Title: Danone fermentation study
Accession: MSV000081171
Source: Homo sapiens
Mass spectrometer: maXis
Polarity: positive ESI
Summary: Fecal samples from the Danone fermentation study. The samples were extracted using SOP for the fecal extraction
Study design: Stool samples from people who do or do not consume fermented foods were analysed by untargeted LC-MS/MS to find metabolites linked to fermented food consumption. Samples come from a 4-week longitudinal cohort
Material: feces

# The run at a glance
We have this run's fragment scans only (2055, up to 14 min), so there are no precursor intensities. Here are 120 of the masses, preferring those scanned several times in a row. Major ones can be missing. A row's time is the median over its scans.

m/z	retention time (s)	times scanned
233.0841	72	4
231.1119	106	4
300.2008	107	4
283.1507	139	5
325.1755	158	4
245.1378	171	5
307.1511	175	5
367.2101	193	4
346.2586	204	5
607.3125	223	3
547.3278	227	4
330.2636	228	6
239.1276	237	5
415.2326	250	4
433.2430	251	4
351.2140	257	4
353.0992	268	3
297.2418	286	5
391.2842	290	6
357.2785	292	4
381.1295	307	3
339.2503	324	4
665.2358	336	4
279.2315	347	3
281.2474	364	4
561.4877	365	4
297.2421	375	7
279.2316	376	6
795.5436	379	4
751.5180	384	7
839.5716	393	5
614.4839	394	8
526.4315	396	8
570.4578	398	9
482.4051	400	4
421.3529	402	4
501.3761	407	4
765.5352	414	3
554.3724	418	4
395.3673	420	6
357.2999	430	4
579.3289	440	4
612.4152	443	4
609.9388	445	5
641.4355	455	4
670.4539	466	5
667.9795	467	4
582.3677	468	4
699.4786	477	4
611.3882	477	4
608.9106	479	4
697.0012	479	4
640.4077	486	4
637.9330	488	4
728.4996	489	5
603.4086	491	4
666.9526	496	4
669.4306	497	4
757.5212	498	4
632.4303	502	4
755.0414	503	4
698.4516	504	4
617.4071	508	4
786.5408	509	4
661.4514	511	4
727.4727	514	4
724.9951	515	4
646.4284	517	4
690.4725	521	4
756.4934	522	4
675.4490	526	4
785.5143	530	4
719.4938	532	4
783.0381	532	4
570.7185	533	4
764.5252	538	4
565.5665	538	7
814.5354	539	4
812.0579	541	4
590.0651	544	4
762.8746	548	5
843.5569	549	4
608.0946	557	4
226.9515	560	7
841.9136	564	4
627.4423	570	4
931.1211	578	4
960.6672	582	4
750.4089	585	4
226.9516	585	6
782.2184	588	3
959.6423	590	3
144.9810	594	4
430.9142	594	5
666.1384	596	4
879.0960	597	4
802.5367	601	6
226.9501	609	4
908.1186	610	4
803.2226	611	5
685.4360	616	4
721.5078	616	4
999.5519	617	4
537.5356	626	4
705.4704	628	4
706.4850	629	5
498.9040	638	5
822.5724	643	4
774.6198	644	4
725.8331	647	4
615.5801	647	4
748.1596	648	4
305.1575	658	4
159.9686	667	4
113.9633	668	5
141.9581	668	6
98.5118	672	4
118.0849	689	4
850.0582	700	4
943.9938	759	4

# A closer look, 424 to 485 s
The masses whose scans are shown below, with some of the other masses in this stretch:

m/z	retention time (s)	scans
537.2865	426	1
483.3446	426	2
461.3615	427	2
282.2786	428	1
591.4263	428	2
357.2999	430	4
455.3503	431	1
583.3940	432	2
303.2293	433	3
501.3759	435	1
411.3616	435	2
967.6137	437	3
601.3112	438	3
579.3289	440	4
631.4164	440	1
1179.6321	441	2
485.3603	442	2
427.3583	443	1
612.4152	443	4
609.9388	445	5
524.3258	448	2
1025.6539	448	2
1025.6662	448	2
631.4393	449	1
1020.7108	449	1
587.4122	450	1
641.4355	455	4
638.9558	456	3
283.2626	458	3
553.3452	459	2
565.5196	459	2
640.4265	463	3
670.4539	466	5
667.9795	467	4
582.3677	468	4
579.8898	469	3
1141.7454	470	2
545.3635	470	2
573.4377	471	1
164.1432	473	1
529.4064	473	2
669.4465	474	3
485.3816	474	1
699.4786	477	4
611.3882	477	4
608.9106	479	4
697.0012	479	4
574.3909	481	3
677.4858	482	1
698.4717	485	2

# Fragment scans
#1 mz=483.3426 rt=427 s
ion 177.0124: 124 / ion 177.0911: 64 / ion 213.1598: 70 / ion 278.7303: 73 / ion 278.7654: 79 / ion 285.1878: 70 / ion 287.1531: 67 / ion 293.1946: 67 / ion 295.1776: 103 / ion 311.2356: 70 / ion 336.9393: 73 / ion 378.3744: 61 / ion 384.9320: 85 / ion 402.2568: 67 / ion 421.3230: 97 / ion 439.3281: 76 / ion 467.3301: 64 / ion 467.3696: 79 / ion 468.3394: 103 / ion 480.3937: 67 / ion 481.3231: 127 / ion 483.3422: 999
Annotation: Ion formula C29H48NaO4+; adduct and structure open. This ion alone may not settle the call.

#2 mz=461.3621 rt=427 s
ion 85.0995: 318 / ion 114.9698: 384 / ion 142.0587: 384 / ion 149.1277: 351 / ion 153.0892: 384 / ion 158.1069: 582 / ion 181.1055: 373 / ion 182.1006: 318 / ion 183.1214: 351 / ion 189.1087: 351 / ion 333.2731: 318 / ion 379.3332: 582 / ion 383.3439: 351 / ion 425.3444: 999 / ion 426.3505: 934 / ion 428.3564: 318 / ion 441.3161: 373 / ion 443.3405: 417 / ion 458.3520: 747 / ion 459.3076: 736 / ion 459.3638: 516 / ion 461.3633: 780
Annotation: Ion formula probably C29H49O4+.

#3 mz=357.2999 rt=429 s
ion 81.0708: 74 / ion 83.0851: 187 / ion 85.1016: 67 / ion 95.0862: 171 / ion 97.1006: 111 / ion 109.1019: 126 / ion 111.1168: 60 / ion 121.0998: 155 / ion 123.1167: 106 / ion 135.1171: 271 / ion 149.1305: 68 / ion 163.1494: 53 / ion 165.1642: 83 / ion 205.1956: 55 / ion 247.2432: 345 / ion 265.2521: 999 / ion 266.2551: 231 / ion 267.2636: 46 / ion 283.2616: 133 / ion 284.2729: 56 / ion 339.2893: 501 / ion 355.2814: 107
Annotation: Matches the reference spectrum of MG 18:1: C21H40O4, ion [M+H]+. (monoacylglycerol).
Fragment ions:
  83.0851 = C6H11+
  85.1016 = C6H13+
  95.0862 = C7H11+
  97.1006 = C7H13+
  111.1168 = C8H15+
  123.1167 = C9H15+
  135.1171 = C10H15+
  165.1642 = C12H21+
  265.2521 = C18H33O+
  283.2616 = C18H35O2+
  339.2893 = C21H39O3+

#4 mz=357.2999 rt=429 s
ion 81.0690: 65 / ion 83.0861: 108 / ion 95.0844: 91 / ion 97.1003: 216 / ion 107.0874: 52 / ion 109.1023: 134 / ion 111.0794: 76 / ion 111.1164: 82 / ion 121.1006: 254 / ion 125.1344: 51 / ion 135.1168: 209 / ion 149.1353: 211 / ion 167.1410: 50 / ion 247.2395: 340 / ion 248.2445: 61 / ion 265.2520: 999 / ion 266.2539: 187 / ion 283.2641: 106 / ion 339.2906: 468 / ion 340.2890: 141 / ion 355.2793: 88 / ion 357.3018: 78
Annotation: Ion formula C21H41O4+; adduct and structure open. This scan alone may not settle the call.
Fragment ions:
  81.0690 = C6H9+
  83.0861 = C6H11+
  95.0844 = C7H11+
  97.1003 = C7H13+
  111.0794 = C7H11O+
  111.1164 = C8H15+
  121.1006 = C9H13+
  135.1168 = C10H15+
  265.2520 = C18H33O+
  357.3018 = C21H41O4+ precursor

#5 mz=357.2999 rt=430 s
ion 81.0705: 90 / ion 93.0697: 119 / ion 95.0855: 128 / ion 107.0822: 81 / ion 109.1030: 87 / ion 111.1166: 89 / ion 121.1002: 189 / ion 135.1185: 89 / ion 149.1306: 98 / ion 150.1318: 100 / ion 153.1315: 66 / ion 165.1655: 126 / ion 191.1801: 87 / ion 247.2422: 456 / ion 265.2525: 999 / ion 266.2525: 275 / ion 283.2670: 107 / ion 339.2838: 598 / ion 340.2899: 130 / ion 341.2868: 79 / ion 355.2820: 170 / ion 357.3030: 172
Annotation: Tentatively the lipid MG 18:1 (C21H40O4, [M+H]+). This scan alone may not settle the call.
Fragment ions:
  81.0705 = C6H9+
  93.0697 = C7H9+
  95.0855 = C7H11+
  111.1166 = C8H15+
  121.1002 = C9H13+
  247.2422 = C18H31+
  265.2525 = C18H33O+
  357.3030 = C21H41O4+ precursor

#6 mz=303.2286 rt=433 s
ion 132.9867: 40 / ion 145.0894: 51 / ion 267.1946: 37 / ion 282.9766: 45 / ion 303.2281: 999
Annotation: Ion formula probably C18H32NaO2+. This scan alone may not settle the call.

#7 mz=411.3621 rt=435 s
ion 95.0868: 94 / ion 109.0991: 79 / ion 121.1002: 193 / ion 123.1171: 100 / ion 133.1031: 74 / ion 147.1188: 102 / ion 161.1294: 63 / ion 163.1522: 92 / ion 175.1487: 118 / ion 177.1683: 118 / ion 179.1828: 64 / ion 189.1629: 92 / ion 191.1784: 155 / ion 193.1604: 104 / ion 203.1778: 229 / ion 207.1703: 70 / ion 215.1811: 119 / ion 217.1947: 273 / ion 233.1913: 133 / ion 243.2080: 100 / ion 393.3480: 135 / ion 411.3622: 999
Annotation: Ion formula C29H47O+; adduct and structure open. This scan alone may not settle the call.

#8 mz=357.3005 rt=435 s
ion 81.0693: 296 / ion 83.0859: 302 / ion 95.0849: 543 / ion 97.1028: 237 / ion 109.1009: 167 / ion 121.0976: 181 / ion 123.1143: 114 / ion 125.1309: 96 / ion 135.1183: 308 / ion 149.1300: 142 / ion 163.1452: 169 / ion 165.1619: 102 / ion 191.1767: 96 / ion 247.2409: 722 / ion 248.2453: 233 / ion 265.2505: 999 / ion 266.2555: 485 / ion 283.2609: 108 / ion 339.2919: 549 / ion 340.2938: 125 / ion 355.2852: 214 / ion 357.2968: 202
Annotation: Ion formula C21H41O4+; adduct and structure open. This scan alone may not settle the call.

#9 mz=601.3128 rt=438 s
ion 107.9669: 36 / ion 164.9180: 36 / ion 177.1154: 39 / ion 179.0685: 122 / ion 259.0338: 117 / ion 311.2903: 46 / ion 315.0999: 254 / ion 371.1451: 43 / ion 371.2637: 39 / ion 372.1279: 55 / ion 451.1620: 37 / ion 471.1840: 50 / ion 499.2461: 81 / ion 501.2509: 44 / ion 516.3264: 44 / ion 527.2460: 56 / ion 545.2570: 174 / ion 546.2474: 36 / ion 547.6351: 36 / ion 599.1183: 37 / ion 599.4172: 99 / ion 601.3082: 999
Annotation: Ion formula C28H51NaO10P+; adduct and structure open. This scan alone may not settle the call.

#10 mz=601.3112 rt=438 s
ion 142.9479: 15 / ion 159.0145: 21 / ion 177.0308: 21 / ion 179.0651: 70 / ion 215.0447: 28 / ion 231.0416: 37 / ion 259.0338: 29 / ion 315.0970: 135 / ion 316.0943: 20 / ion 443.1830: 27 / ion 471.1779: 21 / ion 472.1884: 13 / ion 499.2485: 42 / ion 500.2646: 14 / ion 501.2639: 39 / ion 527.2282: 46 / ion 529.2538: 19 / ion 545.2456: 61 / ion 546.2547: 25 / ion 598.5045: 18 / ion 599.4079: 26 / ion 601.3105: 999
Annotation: Likely formula C28H51O10P ([M+Na]+, ion C28H51NaO10P+).

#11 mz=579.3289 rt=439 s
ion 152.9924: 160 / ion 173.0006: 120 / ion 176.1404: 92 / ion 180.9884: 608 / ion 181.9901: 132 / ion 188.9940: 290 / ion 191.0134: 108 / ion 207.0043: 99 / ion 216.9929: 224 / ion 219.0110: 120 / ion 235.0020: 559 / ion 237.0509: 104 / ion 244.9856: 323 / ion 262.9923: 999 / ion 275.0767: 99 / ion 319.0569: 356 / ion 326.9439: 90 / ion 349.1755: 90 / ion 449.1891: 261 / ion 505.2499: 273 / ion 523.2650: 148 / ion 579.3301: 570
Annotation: Appears at about the same time as scan 10, and the two masses fit one molecule, C28H51O10P, as [M+Na]+ there and [M+H]+ here. The ion is then C28H52O10P+.

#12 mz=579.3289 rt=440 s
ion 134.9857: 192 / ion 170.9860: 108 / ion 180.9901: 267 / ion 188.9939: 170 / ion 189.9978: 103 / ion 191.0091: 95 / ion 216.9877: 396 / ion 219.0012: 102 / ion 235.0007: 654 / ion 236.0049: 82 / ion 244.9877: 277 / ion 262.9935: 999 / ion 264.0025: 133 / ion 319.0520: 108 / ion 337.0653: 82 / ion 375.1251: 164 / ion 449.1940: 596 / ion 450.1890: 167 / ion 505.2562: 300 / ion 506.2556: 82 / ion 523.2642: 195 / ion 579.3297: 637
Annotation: Comes out with scan 10, and the two masses fit one molecule, C28H51O10P, as [M+Na]+ there and [M+H]+ here. So this ion is probably C28H52O10P+.
Fragment ions:
  180.9901 = C4H6O6P+
  188.9939 = C6H6O5P+
  191.0091 = C6H8O5P+
  235.0007 = C7H8O7P+
  262.9935 = C8H8O8P+
  264.0025 = C8H9O8P+•
  449.1940 = C20H34O9P+
  505.2562 = C24H42O9P+
  523.2642 = C24H44O10P+
  579.3297 = C28H52O10P+ precursor

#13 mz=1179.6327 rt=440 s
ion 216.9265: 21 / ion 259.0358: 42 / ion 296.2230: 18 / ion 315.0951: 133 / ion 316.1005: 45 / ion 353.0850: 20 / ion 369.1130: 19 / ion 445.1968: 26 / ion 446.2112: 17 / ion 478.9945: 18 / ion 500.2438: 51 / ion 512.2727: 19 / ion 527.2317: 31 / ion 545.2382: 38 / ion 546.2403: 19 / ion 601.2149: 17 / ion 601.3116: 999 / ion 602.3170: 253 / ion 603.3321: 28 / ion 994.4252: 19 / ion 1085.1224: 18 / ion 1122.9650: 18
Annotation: Comes out with scan 10, and the two masses fit one molecule, C28H51O10P, as [M+Na]+ there and [2M+Na]+ here. That would make the ion C56H102NaO20P2+.

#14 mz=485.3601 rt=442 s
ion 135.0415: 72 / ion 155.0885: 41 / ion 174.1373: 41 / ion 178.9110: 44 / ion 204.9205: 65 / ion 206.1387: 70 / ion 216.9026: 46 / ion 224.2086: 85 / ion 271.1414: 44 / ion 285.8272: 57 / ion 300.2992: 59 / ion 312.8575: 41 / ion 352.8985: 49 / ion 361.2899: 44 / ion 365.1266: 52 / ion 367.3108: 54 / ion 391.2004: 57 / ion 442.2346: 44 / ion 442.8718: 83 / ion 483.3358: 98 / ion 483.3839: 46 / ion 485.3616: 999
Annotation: Ion formula probably C31H49O4+. This scan alone may not settle the call.

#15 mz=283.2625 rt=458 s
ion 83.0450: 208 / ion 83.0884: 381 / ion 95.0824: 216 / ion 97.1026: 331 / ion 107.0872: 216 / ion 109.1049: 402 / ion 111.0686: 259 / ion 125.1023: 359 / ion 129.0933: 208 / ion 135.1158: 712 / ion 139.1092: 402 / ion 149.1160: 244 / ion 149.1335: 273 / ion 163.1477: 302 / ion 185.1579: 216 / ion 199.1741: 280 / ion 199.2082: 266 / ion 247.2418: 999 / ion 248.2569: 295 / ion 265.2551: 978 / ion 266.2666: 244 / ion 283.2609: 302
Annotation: Ion formula C18H35O2+; adduct and structure open. Much of the strong signal is not assigned to this ion.

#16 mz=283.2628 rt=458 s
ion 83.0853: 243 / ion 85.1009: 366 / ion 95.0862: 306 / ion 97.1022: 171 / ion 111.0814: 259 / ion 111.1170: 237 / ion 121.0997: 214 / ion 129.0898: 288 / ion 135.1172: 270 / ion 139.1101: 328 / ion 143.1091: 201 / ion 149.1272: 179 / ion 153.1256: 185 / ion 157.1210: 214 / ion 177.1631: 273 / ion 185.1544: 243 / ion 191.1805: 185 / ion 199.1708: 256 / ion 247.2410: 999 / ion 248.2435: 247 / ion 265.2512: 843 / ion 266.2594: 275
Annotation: Ion formula C18H35O2+; adduct and structure open. This scan alone may not settle the call.
Fragment ions:
  83.0853 = C6H11+
  85.1009 = C6H13+
  95.0862 = C7H11+
  111.1170 = C8H15+
  129.0898 = C7H13O2+
  135.1172 = C10H15+
  157.1210 = C9H17O2+
  247.2410 = C18H31+
  265.2512 = C18H33O+

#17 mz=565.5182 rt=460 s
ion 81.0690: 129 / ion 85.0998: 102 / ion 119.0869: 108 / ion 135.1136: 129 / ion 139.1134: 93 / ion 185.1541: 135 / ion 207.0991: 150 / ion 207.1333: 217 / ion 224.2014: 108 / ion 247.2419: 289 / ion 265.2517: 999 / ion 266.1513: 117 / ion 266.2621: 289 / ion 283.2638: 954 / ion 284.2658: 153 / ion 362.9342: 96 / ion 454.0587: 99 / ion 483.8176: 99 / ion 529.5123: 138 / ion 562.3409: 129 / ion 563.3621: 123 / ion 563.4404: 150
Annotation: Ion formula C36H69O4+; adduct and structure open.
Fragment ions:
  81.0690 = C6H9+
  185.1541 = C11H21O2+
  247.2419 = C18H31+
  265.2517 = C18H33O+
  283.2638 = C18H35O2+

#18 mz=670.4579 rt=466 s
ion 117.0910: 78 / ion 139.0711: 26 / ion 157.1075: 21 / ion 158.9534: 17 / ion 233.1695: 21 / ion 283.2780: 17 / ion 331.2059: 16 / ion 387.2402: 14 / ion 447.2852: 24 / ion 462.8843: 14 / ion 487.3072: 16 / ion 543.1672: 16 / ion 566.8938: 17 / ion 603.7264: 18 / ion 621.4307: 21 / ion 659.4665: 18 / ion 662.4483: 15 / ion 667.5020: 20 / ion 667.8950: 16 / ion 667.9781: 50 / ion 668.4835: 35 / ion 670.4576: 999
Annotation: Fragments with one fitting formula: 157.1075 C6H13N4O+, 117.0910 C6H13O2+. No confident formula. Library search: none.

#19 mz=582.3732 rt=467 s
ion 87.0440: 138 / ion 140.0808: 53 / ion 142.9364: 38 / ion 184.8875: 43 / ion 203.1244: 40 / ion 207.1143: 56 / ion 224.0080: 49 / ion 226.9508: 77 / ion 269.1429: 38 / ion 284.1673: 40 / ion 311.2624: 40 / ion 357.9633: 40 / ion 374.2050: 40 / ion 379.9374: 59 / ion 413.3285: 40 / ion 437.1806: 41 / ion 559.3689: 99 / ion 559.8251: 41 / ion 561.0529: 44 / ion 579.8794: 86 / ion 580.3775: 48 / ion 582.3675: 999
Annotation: Fragments with one fitting formula: 140.0808 C6H10N3O+, 87.0440 C4H7O2+. No confident formula. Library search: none.

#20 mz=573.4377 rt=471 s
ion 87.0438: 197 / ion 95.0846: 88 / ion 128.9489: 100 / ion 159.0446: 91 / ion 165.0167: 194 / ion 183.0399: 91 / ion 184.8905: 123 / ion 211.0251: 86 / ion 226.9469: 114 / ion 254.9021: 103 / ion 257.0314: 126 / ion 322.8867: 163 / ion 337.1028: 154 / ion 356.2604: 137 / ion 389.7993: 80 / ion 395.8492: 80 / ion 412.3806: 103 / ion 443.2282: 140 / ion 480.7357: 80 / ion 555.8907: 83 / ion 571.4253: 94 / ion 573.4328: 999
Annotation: Ion formula probably C32H61O8+. This scan alone may not settle the call.

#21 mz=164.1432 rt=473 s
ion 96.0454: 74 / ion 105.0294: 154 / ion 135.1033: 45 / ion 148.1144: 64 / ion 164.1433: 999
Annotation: Likely formula C11H17N ([M+H]+, ion C11H18N+).

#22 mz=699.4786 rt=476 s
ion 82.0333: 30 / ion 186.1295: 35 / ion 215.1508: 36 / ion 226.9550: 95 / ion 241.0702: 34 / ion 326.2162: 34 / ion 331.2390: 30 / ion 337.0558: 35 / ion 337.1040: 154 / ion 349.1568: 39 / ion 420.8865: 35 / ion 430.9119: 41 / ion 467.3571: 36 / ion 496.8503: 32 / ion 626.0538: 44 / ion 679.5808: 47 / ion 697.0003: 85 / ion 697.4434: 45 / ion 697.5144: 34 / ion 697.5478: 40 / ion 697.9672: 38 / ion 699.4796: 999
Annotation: Ion formula probably C40H68NaO8+. This ion alone may not settle the call.

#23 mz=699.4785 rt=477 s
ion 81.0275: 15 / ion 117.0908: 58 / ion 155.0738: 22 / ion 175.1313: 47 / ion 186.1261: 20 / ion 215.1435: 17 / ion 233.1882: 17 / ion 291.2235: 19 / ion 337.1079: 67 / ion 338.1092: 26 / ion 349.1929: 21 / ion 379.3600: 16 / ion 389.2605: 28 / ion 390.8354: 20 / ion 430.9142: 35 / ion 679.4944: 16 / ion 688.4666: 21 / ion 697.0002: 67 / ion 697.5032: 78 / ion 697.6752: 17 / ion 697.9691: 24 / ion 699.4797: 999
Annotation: Ion formula probably C40H68NaO8+. This ion alone may not settle the call.

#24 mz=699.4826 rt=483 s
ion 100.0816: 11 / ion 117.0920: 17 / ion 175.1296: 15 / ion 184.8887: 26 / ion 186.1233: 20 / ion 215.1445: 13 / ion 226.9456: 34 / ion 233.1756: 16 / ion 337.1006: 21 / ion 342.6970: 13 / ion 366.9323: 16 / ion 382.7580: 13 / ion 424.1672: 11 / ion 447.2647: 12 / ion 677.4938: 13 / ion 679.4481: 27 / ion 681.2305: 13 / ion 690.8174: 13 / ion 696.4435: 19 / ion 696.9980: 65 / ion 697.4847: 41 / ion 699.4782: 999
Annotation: Ion formula probably C40H68NaO8+. This ion alone may not settle the call.

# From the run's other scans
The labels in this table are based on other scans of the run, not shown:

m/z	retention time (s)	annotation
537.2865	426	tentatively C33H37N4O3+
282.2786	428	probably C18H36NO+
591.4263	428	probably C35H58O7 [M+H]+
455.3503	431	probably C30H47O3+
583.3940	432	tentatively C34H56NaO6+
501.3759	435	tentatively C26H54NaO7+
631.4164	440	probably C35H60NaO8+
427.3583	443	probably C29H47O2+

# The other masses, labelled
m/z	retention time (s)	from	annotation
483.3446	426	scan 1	probably C29H48NaO4+
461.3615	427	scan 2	tentatively C29H49O4+
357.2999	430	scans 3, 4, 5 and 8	putatively MG 18:1, C21H40O4 [M+H]+
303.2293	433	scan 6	tentatively C18H32NaO2+
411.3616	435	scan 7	probably C29H47O+
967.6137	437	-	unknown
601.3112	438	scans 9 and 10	probably C28H51O10P [M+Na]+
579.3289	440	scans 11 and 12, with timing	probably [M+H]+ of the molecule that gives 601.3112 (C28H51O10P)
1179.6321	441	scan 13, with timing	probably [2M+Na]+ of the molecule that gives 601.3112 (C28H51O10P)
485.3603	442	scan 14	tentatively C31H49O4+
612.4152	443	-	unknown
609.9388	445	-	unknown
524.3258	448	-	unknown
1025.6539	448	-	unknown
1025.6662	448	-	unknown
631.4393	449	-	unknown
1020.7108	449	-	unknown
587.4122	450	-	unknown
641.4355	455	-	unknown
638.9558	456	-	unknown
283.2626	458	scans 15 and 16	probably C18H35O2+ (the spectrum may be mixed)
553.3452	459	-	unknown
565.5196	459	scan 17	C36H69O4+
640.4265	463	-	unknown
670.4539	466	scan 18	unknown
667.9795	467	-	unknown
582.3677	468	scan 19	unknown
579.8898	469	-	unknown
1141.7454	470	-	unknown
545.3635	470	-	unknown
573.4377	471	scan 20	tentatively C32H61O8+
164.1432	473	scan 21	probably C11H17N [M+H]+
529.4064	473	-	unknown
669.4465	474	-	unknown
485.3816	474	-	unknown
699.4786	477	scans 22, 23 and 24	tentatively C40H68NaO8+
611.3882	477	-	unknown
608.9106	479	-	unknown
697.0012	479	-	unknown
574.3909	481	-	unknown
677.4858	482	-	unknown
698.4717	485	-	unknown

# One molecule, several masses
- At 438 s, 3 masses probably come from one molecule, C28H51O10P: 601.3112 [M+Na]+, 579.3289 [M+H]+ and 1179.6321 [2M+Na]+.